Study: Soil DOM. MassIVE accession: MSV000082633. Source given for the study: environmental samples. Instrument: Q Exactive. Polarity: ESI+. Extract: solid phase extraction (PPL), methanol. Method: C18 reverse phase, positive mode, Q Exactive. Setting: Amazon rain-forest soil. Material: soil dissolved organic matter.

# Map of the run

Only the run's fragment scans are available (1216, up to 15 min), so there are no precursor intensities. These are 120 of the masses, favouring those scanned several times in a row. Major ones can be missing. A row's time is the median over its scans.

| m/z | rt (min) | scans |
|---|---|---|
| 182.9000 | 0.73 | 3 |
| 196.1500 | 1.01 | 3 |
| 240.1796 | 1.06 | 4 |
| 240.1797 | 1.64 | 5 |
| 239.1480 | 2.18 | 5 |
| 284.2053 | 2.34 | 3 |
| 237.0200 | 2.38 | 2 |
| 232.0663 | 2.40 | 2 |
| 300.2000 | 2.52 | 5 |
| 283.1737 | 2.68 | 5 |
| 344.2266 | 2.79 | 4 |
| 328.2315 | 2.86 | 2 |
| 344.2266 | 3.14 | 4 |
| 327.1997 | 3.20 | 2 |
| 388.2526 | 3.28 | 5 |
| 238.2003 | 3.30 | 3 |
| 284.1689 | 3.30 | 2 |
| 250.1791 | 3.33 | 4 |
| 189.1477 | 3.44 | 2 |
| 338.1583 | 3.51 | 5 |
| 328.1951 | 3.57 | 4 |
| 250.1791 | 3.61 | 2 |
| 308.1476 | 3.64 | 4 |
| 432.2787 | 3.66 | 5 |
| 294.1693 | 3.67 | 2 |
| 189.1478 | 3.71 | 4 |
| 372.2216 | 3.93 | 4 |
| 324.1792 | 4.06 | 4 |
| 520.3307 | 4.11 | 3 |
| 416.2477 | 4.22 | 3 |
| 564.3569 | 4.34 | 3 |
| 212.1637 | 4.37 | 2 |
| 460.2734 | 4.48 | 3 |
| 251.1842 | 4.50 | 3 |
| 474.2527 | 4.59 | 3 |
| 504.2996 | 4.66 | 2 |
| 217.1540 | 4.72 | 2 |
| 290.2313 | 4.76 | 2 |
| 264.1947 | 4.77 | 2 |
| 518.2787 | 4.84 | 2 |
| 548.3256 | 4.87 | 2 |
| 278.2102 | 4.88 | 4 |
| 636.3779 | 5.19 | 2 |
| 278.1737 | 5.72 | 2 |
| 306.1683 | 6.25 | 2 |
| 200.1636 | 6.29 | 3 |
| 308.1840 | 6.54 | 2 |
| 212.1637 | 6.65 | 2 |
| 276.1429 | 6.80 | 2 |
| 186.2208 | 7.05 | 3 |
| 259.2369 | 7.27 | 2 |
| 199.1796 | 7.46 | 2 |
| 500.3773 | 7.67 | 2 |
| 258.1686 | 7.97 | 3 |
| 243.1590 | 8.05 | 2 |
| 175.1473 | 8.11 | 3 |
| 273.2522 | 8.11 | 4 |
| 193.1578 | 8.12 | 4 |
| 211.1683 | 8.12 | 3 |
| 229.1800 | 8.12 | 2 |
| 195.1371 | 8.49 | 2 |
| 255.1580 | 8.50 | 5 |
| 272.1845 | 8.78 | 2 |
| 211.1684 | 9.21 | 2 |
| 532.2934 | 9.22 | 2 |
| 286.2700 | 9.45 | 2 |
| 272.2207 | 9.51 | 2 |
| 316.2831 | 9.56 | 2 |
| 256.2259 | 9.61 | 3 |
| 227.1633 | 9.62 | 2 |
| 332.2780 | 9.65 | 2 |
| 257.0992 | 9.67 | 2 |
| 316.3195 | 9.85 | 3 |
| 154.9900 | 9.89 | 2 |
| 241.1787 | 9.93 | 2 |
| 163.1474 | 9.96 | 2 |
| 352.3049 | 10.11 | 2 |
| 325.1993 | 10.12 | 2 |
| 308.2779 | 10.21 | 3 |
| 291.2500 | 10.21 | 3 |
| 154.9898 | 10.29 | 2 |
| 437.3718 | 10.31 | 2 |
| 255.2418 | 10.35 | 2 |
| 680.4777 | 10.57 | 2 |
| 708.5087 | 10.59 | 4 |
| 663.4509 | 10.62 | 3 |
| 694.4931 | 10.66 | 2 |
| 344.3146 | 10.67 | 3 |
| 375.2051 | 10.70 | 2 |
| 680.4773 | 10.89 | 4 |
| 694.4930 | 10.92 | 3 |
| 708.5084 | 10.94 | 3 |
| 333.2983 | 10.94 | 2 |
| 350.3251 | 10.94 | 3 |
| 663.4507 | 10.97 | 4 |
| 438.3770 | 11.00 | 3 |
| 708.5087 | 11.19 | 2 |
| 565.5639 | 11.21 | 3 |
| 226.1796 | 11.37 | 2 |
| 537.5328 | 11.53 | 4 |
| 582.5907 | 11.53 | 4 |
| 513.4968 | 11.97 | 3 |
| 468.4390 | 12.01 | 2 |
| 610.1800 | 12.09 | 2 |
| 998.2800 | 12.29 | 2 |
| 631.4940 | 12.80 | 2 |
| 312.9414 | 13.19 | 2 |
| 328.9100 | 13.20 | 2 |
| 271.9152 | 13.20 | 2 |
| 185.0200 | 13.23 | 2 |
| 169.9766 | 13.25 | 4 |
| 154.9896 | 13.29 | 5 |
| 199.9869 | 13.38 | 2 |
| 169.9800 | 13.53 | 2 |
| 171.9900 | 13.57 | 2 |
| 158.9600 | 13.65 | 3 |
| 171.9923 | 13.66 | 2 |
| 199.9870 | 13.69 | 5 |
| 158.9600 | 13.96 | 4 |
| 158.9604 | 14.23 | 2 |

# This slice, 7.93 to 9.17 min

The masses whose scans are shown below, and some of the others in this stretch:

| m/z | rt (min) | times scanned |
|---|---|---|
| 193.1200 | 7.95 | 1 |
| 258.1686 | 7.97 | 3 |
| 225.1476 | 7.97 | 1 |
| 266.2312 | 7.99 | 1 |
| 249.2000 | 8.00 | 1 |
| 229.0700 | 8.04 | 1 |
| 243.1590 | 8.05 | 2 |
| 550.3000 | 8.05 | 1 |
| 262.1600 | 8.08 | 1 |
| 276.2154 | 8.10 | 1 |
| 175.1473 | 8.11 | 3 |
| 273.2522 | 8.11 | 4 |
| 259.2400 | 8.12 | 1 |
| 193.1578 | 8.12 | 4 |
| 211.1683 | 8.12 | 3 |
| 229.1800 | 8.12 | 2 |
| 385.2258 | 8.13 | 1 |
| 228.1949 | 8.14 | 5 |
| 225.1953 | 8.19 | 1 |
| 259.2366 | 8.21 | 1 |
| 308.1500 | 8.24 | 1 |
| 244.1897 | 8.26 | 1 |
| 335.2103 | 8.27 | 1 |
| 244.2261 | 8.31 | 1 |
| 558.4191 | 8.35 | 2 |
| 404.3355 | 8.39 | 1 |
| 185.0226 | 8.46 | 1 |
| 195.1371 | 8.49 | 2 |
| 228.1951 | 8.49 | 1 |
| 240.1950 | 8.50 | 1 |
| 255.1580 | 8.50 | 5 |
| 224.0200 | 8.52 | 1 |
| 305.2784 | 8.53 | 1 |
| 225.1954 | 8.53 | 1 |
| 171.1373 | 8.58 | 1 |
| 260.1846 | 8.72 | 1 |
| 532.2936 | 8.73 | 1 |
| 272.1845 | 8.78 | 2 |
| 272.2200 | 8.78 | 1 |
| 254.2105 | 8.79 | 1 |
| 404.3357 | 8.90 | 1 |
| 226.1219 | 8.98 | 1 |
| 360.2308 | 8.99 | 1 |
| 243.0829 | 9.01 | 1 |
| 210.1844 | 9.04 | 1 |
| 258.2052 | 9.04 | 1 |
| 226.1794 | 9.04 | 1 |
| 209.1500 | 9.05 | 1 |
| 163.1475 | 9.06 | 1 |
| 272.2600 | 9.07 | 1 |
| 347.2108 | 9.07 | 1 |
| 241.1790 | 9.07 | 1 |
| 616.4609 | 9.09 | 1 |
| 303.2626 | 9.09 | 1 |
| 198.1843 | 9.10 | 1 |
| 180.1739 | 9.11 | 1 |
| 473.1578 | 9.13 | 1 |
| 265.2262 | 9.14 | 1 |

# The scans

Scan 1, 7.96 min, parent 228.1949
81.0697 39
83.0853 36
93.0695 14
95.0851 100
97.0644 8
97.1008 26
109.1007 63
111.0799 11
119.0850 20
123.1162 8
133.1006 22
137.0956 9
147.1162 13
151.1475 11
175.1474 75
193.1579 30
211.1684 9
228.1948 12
The ion is C13H26NO2+. Likely class: Fatty Acyls.
Peak formulas, by exact mass:
81.0697 C6H9+
83.0853 C6H11+
93.0695 C7H9+
95.0851 C7H11+
97.0644 C6H9O+
97.1008 C7H13+
109.1007 C8H13+
111.0799 C7H11O+
119.0850 C9H11+
123.1162 C9H15+
133.1006 C10H13+
147.1162 C11H15+
151.1475 C11H19+
175.1474 C13H19+
193.1579 C13H21O+
211.1684 C13H23O2+
228.1948 C13H26NO2+ (precursor)

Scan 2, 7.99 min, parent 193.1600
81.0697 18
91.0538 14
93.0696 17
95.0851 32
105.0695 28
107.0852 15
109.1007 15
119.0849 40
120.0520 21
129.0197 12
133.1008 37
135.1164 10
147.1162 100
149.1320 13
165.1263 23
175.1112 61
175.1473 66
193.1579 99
Low-mass fragments fit 149.1320 C11H17+, 147.1162 C11H15+, 135.1164 C10H15+, 133.1008 C10H13+, 119.0849 C9H11+, 109.1007 C8H13+, 107.0852 C8H11+, 105.0695 C8H9+, 95.0851 C7H11+, 93.0696 C7H9+, 91.0538 C7H7+, 81.0697 C6H9+.

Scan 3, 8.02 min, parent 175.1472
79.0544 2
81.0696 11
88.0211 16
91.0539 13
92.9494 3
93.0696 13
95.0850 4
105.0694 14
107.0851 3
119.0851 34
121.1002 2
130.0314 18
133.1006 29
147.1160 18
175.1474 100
The ion is C13H19+.
Structure candidates for C13H20O [M+H-H2O]+, most likely first:
2,5,5-trimethyl-1,3,6,7-tetrahydronaphthalen-2-ol, CC1(O)CC=C2C(=CCCC2(C)C)C1 (0.12)
CC1=CC2=CC(O)CC(C)(C)C2CC1 (in silico) (0.03)
none of these (0.85)
Peak formulas, by exact mass:
79.0544 C6H7+
81.0696 C6H9+
91.0539 C7H7+
93.0696 C7H9+
95.0850 C7H11+
105.0694 C8H9+
107.0851 C8H11+
119.0851 C9H11+
121.1002 C9H13+
133.1006 C10H13+
147.1160 C11H15+
175.1474 C13H19+ (precursor)

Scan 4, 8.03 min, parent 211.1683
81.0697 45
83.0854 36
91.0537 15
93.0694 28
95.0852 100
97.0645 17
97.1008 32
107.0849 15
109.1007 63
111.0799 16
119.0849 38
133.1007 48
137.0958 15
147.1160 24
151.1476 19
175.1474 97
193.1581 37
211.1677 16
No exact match. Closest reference: 3-hydroxylauric acid, CCCCCCCCCC(O)CC(=O)O ([M+H-H2O]+ 199.1693), shifted by +12.0000 (+C). (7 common, 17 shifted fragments) That gives C13H23O2+. The scaffold is a hypothesis.
Peak formulas, by exact mass:
81.0697 C6H9+
83.0854 C6H11+
91.0537 C7H7+
93.0694 C7H9+
95.0852 C7H11+
97.0645 C6H9O+
97.1008 C7H13+
107.0849 C8H11+
109.1007 C8H13+
111.0799 C7H11O+
133.1007 C10H13+
137.0958 C9H13O+
147.1160 C11H15+
151.1476 C11H19+
175.1474 C13H19+
193.1581 C13H21O+
211.1677 C13H23O2+ (precursor)

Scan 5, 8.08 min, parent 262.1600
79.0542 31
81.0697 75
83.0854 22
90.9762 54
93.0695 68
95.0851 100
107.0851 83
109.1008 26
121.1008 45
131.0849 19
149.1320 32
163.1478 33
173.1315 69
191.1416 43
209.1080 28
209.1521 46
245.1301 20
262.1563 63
Low-mass fragments fit 173.1315 C13H17+, 149.1320 C11H17+, 131.0849 C10H11+, 109.1008 C8H13+, 107.0851 C8H11+, 95.0851 C7H11+, 83.0854 C6H11+, 81.0697 C6H9+, 79.0542 C6H7+.

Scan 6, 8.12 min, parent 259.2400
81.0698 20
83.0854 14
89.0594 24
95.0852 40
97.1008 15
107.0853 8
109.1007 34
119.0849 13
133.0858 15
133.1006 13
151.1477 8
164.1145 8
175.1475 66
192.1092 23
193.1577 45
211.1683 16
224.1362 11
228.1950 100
Low-mass fragments fit 151.1477 C11H19+, 133.1006 C10H13+, 119.0849 C9H11+, 109.1007 C8H13+, 107.0853 C8H11+, 97.1008 C7H13+, 95.0852 C7H11+, 83.0854 C6H11+, 81.0698 C6H9+.

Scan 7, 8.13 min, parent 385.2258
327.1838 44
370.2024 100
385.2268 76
The ion is C26H29N2O+.
Peak formulas, by exact mass:
327.1838 C23H23N2+
370.2024 C25H26N2O+•
385.2268 C26H29N2O+ (precursor)

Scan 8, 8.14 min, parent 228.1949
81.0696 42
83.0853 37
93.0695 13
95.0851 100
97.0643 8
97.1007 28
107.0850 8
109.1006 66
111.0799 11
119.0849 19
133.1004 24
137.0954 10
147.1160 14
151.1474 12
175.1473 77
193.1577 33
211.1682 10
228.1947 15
The ion is C13H26NO2+. Likely class: Fatty Acyls.
Peak formulas, by exact mass:
81.0696 C6H9+
83.0853 C6H11+
93.0695 C7H9+
95.0851 C7H11+
97.0643 C6H9O+
97.1007 C7H13+
107.0850 C8H11+
109.1006 C8H13+
111.0799 C7H11O+
119.0849 C9H11+
133.1004 C10H13+
147.1160 C11H15+
151.1474 C11H19+
175.1473 C13H19+
193.1577 C13H21O+
211.1682 C13H23O2+
228.1947 C13H26NO2+ (precursor)

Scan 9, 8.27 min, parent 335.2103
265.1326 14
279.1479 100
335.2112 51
C22H27N2O+; most likely C22H26N2O as [M+H]+. No structure assigned.
Structure candidates for C22H26N2O [M+H]+, most likely first:
C=CC(C)(C)c1[nH]c2cc(CC=CC)ccc2c1CC1=NC(=O)CC1 (in silico) (0.08)
C=CC1(C)CCC2=C(c3cn(C)c4cccc(c34)C2(C)C)C1NC=O (0.06)
none of these (0.86)
Peak formulas, by exact mass:
265.1326 C17H17N2O+
279.1479 C18H19N2O+
335.2112 C22H27N2O+ (precursor)

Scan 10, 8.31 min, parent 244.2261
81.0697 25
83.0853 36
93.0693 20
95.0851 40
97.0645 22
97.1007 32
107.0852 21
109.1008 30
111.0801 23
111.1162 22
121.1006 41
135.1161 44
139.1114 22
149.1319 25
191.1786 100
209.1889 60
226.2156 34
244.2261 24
The ion is C14H30NO2+.
Structure candidates for C14H29NO2 [M+H]+, most likely first:
3-hydroxytetradecanamide, CCCCCCCCCCCC(O)CC(N)=O (0.20)
none of these (0.80)
Peak formulas, by exact mass:
81.0697 C6H9+
83.0853 C6H11+
93.0693 C7H9+
95.0851 C7H11+
97.0645 C6H9O+
97.1007 C7H13+
107.0852 C8H11+
109.1008 C8H13+
111.0801 C7H11O+
111.1162 C8H15+
121.1006 C9H13+
149.1319 C11H17+
191.1786 C14H23+
209.1889 C14H25O+
226.2156 C14H28NO+
244.2261 C14H30NO2+ (precursor)

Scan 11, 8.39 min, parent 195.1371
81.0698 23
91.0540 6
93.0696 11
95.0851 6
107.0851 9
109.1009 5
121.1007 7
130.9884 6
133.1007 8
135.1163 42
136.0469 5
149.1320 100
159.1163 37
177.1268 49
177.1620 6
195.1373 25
The ion is C12H19O2+.
Peak formulas, by exact mass:
81.0698 C6H9+
91.0540 C7H7+
93.0696 C7H9+
95.0851 C7H11+
107.0851 C8H11+
109.1009 C8H13+
121.1007 C9H13+
133.1007 C10H13+
135.1163 C10H15+
149.1320 C11H17+
159.1163 C12H15+
177.1268 C12H17O+
195.1373 C12H19O2+ (precursor)

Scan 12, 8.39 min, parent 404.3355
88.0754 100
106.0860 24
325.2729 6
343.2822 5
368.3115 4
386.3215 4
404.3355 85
C22H46NO5+; most likely C22H45NO5 as [M+H]+. No structure assigned. Likely class: Fatty Acyls.
Structure candidates for C22H45NO5 [M+H]+, most likely first:
CCCCCCCCC(O)C(O)CCCCCCCC(=O)N(CCO)CCO (in silico) (0.15)
none of these (0.85)
Peak formulas, by exact mass:
88.0754 C4H10NO+
106.0860 C4H12NO2+
325.2729 C20H37O3+
343.2822 C20H39O4+
404.3355 C22H46NO5+ (precursor)

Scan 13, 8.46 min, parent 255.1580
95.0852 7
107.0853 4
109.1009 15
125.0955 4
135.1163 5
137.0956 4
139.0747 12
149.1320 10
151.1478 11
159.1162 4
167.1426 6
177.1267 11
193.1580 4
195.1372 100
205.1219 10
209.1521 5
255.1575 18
The ion is C14H23O4+.
Peak formulas, by exact mass:
95.0852 C7H11+
107.0853 C8H11+
109.1009 C8H13+
125.0955 C8H13O+
135.1163 C10H15+
137.0956 C9H13O+
139.0747 C8H11O2+
149.1320 C11H17+
151.1478 C11H19+
159.1162 C12H15+
167.1426 C11H19O+
177.1267 C12H17O+
193.1580 C13H21O+
195.1372 C12H19O2+
205.1219 C13H17O2+
209.1521 C13H21O2+
255.1575 C14H23O4+ (precursor)

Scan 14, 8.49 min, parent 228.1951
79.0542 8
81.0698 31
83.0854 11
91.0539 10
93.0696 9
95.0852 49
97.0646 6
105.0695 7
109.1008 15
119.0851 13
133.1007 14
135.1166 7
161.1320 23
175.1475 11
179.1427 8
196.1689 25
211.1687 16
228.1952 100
The ion is C13H26NO2+.
Peak formulas, by exact mass:
79.0542 C6H7+
81.0698 C6H9+
83.0854 C6H11+
91.0539 C7H7+
93.0696 C7H9+
95.0852 C7H11+
97.0646 C6H9O+
105.0695 C8H9+
109.1008 C8H13+
119.0851 C9H11+
133.1007 C10H13+
135.1166 C10H15+
161.1320 C12H17+
175.1475 C13H19+
179.1427 C12H19O+
196.1689 C12H22NO+
211.1687 C13H23O2+
228.1952 C13H26NO2+ (precursor)

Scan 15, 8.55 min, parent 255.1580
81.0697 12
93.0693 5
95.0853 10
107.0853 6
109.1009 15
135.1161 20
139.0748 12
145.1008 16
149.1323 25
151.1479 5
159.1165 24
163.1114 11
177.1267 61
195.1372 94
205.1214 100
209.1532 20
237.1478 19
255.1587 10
The ion is C14H23O4+.
Peak formulas, by exact mass:
81.0697 C6H9+
93.0693 C7H9+
95.0853 C7H11+
107.0853 C8H11+
109.1009 C8H13+
135.1161 C10H15+
139.0748 C8H11O2+
145.1008 C11H13+
149.1323 C11H17+
151.1479 C11H19+
159.1165 C12H15+
163.1114 C11H15O+
177.1267 C12H17O+
195.1372 C12H19O2+
205.1214 C13H17O2+
209.1532 C13H21O2+
237.1478 C14H21O3+
255.1587 C14H23O4+ (precursor)

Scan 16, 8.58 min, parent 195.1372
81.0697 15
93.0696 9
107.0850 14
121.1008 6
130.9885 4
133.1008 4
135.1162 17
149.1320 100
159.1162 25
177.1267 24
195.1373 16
The ion is C12H19O2+.
Peak formulas, by exact mass:
81.0697 C6H9+
93.0696 C7H9+
107.0850 C8H11+
121.1008 C9H13+
133.1008 C10H13+
135.1162 C10H15+
149.1320 C11H17+
159.1162 C12H15+
177.1267 C12H17O+
195.1373 C12H19O2+ (precursor)

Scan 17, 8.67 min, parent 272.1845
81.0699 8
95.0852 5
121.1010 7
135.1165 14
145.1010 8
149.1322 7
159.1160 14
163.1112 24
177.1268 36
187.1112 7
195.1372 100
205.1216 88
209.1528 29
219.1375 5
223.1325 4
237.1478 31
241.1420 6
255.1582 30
The ion is C14H26NO4+.
Peak formulas, by exact mass:
81.0699 C6H9+
95.0852 C7H11+
121.1010 C9H13+
135.1165 C10H15+
145.1010 C11H13+
149.1322 C11H17+
159.1160 C12H15+
163.1112 C11H15O+
177.1268 C12H17O+
187.1112 C13H15O+
195.1372 C12H19O2+
205.1216 C13H17O2+
209.1528 C13H21O2+
219.1375 C14H19O2+
223.1325 C13H19O3+
237.1478 C14H21O3+
241.1420 C13H21O4+
255.1582 C14H23O4+

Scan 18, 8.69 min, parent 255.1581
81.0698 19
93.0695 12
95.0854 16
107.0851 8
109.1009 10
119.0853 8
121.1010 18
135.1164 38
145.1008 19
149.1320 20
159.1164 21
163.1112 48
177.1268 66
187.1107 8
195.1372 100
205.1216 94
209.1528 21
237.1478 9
The ion is C14H23O4+.
Peak formulas, by exact mass:
81.0698 C6H9+
93.0695 C7H9+
95.0854 C7H11+
107.0851 C8H11+
109.1009 C8H13+
119.0853 C9H11+
121.1010 C9H13+
135.1164 C10H15+
145.1008 C11H13+
149.1320 C11H17+
159.1164 C12H15+
163.1112 C11H15O+
177.1268 C12H17O+
187.1107 C13H15O+
195.1372 C12H19O2+
205.1216 C13H17O2+
209.1528 C13H21O2+
237.1478 C14H21O3+

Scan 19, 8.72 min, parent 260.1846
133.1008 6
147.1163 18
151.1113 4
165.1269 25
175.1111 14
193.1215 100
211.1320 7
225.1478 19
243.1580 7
The ion is C13H26NO4+.
Peak formulas, by exact mass:
133.1008 C10H13+
147.1163 C11H15+
151.1113 C10H15O+
165.1269 C11H17O+
175.1111 C12H15O+
193.1215 C12H17O2+
211.1320 C12H19O3+
225.1478 C13H21O3+
243.1580 C13H23O4+

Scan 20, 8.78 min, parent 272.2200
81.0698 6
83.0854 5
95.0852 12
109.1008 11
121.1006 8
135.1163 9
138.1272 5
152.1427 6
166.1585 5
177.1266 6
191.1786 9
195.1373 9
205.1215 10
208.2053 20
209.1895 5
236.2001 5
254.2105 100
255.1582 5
C15H30NO3+; most likely C15H29NO3 as [M+H]+. No structure assigned.
Structure candidates for C15H29NO3 [M+H]+, most likely first:
15-amino-15-oxopentadecanoic acid, NC(=O)CCCCCCCCCCCCCC(=O)O (in silico) (0.16)
none of these (0.84)
Peak formulas, by exact mass:
81.0698 C6H9+
83.0854 C6H11+
95.0852 C7H11+
109.1008 C8H13+
121.1006 C9H13+
135.1163 C10H15+
138.1272 C9H16N+
152.1427 C10H18N+
166.1585 C11H20N+
177.1266 C12H17O+
191.1786 C14H23+
195.1373 C12H19O2+
208.2053 C14H26N+
209.1895 C14H25O+
236.2001 C15H26NO+
254.2105 C15H28NO2+

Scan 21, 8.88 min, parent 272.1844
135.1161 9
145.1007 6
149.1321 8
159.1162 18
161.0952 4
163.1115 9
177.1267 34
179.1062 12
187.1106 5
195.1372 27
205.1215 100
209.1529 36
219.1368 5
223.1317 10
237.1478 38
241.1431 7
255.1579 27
The ion is C14H26NO4+.
Peak formulas, by exact mass:
135.1161 C10H15+
145.1007 C11H13+
149.1321 C11H17+
159.1162 C12H15+
161.0952 C11H13O+
163.1115 C11H15O+
177.1267 C12H17O+
179.1062 C11H15O2+
187.1106 C13H15O+
195.1372 C12H19O2+
205.1215 C13H17O2+
209.1529 C13H21O2+
219.1368 C14H19O2+
223.1317 C13H19O3+
237.1478 C14H21O3+
241.1431 C13H21O4+
255.1579 C14H23O4+

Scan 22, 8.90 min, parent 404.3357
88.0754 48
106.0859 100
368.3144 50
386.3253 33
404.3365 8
C22H46NO5+; most likely C22H45NO5 as [M+H]+. No structure assigned. Likely class: Fatty Acyls.
Structure candidates for C22H45NO5 [M+H]+, most likely first:
CCCCCCCCC(O)C(O)CCCCCCCC(=O)N(CCO)CCO (in silico) (0.15)
none of these (0.85)
Peak formulas, by exact mass:
88.0754 C4H10NO+
106.0859 C4H12NO2+
368.3144 C22H42NO3+
386.3253 C22H44NO4+
404.3365 C22H46NO5+ (precursor)

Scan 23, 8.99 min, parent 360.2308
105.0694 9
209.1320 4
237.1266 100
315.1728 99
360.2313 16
The ion is C25H30NO+. Likely class: Benzene and substituted derivatives.
Peak formulas, by exact mass:
105.0694 C8H9+
209.1320 C16H17+
237.1266 C17H17O+
315.1728 C23H23O+
360.2313 C25H30NO+ (precursor)

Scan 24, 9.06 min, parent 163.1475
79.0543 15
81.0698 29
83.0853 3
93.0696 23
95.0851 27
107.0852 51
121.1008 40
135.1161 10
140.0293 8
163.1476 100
The ion is C12H19+. May be an in-source fragment.
Peak formulas, by exact mass:
79.0543 C6H7+
81.0698 C6H9+
83.0853 C6H11+
93.0696 C7H9+
95.0851 C7H11+
107.0852 C8H11+
121.1008 C9H13+
135.1161 C10H15+
163.1476 C12H19+ (precursor)

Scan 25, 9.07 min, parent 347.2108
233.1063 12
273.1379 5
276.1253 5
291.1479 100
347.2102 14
C23H27N2O+; most likely C23H26N2O as [M+H]+. No structure assigned.
Peak formulas, by exact mass:
233.1063 C16H13N2+
273.1379 C19H17N2+
291.1479 C19H19N2O+
347.2102 C23H27N2O+ (precursor)

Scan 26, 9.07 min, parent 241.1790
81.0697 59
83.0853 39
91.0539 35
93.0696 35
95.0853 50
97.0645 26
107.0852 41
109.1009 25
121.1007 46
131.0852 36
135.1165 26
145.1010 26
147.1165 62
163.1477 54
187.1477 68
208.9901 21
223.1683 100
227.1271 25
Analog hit: Brassylic acid | O=C(O)CCCCCCCCCCCC(=O)O | [M+H-H2O]+ | delta +14.0157 | +CH2. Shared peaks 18, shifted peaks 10. That gives C14H25O3+. Treat the relationship as a lead only.
Peak formulas, by exact mass:
81.0697 C6H9+
83.0853 C6H11+
91.0539 C7H7+
93.0696 C7H9+
95.0853 C7H11+
97.0645 C6H9O+
107.0852 C8H11+
109.1009 C8H13+
121.1007 C9H13+
131.0852 C10H11+
135.1165 C10H15+
145.1010 C11H13+
147.1165 C11H15+
163.1477 C12H19+
187.1477 C14H19+
223.1683 C14H23O2+

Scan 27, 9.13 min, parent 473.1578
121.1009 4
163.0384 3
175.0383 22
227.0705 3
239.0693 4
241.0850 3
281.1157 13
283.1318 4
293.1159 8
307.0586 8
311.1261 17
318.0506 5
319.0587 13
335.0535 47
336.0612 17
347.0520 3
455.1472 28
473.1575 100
The ion is C28H25O7+.
Peak formulas, by exact mass:
121.1009 C9H13+
163.0384 C9H7O3+
175.0383 C10H7O3+
239.0693 C15H11O3+
241.0850 C15H13O3+
281.1157 C18H17O3+
283.1318 C18H19O3+
293.1159 C19H17O3+
307.0586 C18H11O5+
311.1261 C19H19O4+
318.0506 C19H10O5+•
319.0587 C19H11O5+
335.0535 C19H11O6+
336.0612 C19H12O6+•
455.1472 C28H23O6+
473.1575 C28H25O7+ (precursor)

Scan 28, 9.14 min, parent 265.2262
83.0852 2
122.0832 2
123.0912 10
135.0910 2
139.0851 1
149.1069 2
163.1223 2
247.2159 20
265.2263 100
C16H29N2O+; most likely C16H28N2O as [M+H]+. No structure assigned.
Peak formulas, by exact mass:
83.0852 C6H11+
123.0912 C7H11N2+
135.0910 C8H11N2+
139.0851 C7H11N2O+
149.1069 C9H13N2+
163.1223 C10H15N2+
247.2159 C16H27N2+
265.2263 C16H29N2O+ (precursor)

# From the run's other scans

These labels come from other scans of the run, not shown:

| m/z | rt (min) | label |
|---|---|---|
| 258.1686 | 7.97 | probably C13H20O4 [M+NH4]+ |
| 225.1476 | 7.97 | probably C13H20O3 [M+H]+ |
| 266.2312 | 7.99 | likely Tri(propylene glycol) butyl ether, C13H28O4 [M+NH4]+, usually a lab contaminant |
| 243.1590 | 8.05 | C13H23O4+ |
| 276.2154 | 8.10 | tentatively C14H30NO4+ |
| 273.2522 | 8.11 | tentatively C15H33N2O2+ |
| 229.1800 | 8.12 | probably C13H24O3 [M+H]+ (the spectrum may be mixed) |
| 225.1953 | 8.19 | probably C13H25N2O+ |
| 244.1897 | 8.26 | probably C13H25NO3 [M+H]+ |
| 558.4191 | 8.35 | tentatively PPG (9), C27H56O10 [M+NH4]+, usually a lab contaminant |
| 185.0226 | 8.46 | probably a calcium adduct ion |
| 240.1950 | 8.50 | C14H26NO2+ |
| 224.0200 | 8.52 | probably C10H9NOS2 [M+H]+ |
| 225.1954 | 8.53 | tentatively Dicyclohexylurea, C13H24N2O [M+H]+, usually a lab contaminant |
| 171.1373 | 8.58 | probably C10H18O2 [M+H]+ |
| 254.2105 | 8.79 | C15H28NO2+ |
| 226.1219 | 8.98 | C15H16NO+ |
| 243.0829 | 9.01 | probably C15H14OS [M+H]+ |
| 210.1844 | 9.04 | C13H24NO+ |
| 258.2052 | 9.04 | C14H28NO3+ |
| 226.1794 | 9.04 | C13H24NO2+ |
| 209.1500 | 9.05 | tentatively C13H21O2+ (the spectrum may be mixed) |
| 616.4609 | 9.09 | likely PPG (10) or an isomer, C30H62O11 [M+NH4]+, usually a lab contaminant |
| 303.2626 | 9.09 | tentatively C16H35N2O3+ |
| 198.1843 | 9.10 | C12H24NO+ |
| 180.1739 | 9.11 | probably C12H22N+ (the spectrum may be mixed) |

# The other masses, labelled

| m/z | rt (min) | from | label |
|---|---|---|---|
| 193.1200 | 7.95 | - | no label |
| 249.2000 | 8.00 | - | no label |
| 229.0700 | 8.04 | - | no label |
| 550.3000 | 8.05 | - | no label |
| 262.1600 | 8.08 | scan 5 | no label |
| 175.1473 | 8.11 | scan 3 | C13H19+ |
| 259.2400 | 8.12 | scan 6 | no label |
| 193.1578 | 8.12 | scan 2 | no label |
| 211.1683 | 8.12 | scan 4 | C13H23O2+ |
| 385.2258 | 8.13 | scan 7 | C26H29N2O+ |
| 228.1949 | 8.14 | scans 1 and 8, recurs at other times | C13H26NO2+ (perhaps background, or a peak's tail) |
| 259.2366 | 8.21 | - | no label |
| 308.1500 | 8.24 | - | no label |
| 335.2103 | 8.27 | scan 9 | probably C22H26N2O [M+H]+ |
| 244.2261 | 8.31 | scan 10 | C14H30NO2+ |
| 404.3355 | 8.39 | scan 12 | probably C22H45NO5 [M+H]+ |
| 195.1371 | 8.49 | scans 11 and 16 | C12H19O2+ |
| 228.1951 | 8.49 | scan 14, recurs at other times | C13H26NO2+ (perhaps background, or a peak's tail) |
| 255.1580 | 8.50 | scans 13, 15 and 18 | C14H23O4+ |
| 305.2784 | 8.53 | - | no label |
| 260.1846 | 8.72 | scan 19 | C13H26NO4+ |
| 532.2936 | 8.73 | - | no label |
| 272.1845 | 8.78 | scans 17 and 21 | C14H26NO4+ |
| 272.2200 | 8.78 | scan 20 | probably C15H29NO3 [M+H]+ |
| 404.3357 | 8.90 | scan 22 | probably C22H45NO5 [M+H]+ |
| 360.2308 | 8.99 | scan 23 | C25H30NO+ |
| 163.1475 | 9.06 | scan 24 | C12H19+ |
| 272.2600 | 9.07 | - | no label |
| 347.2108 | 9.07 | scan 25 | probably C23H26N2O [M+H]+ |
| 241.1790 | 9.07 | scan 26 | C14H25O3+ |
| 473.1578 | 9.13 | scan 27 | C28H25O7+ |
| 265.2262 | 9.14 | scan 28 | probably C16H28N2O [M+H]+ |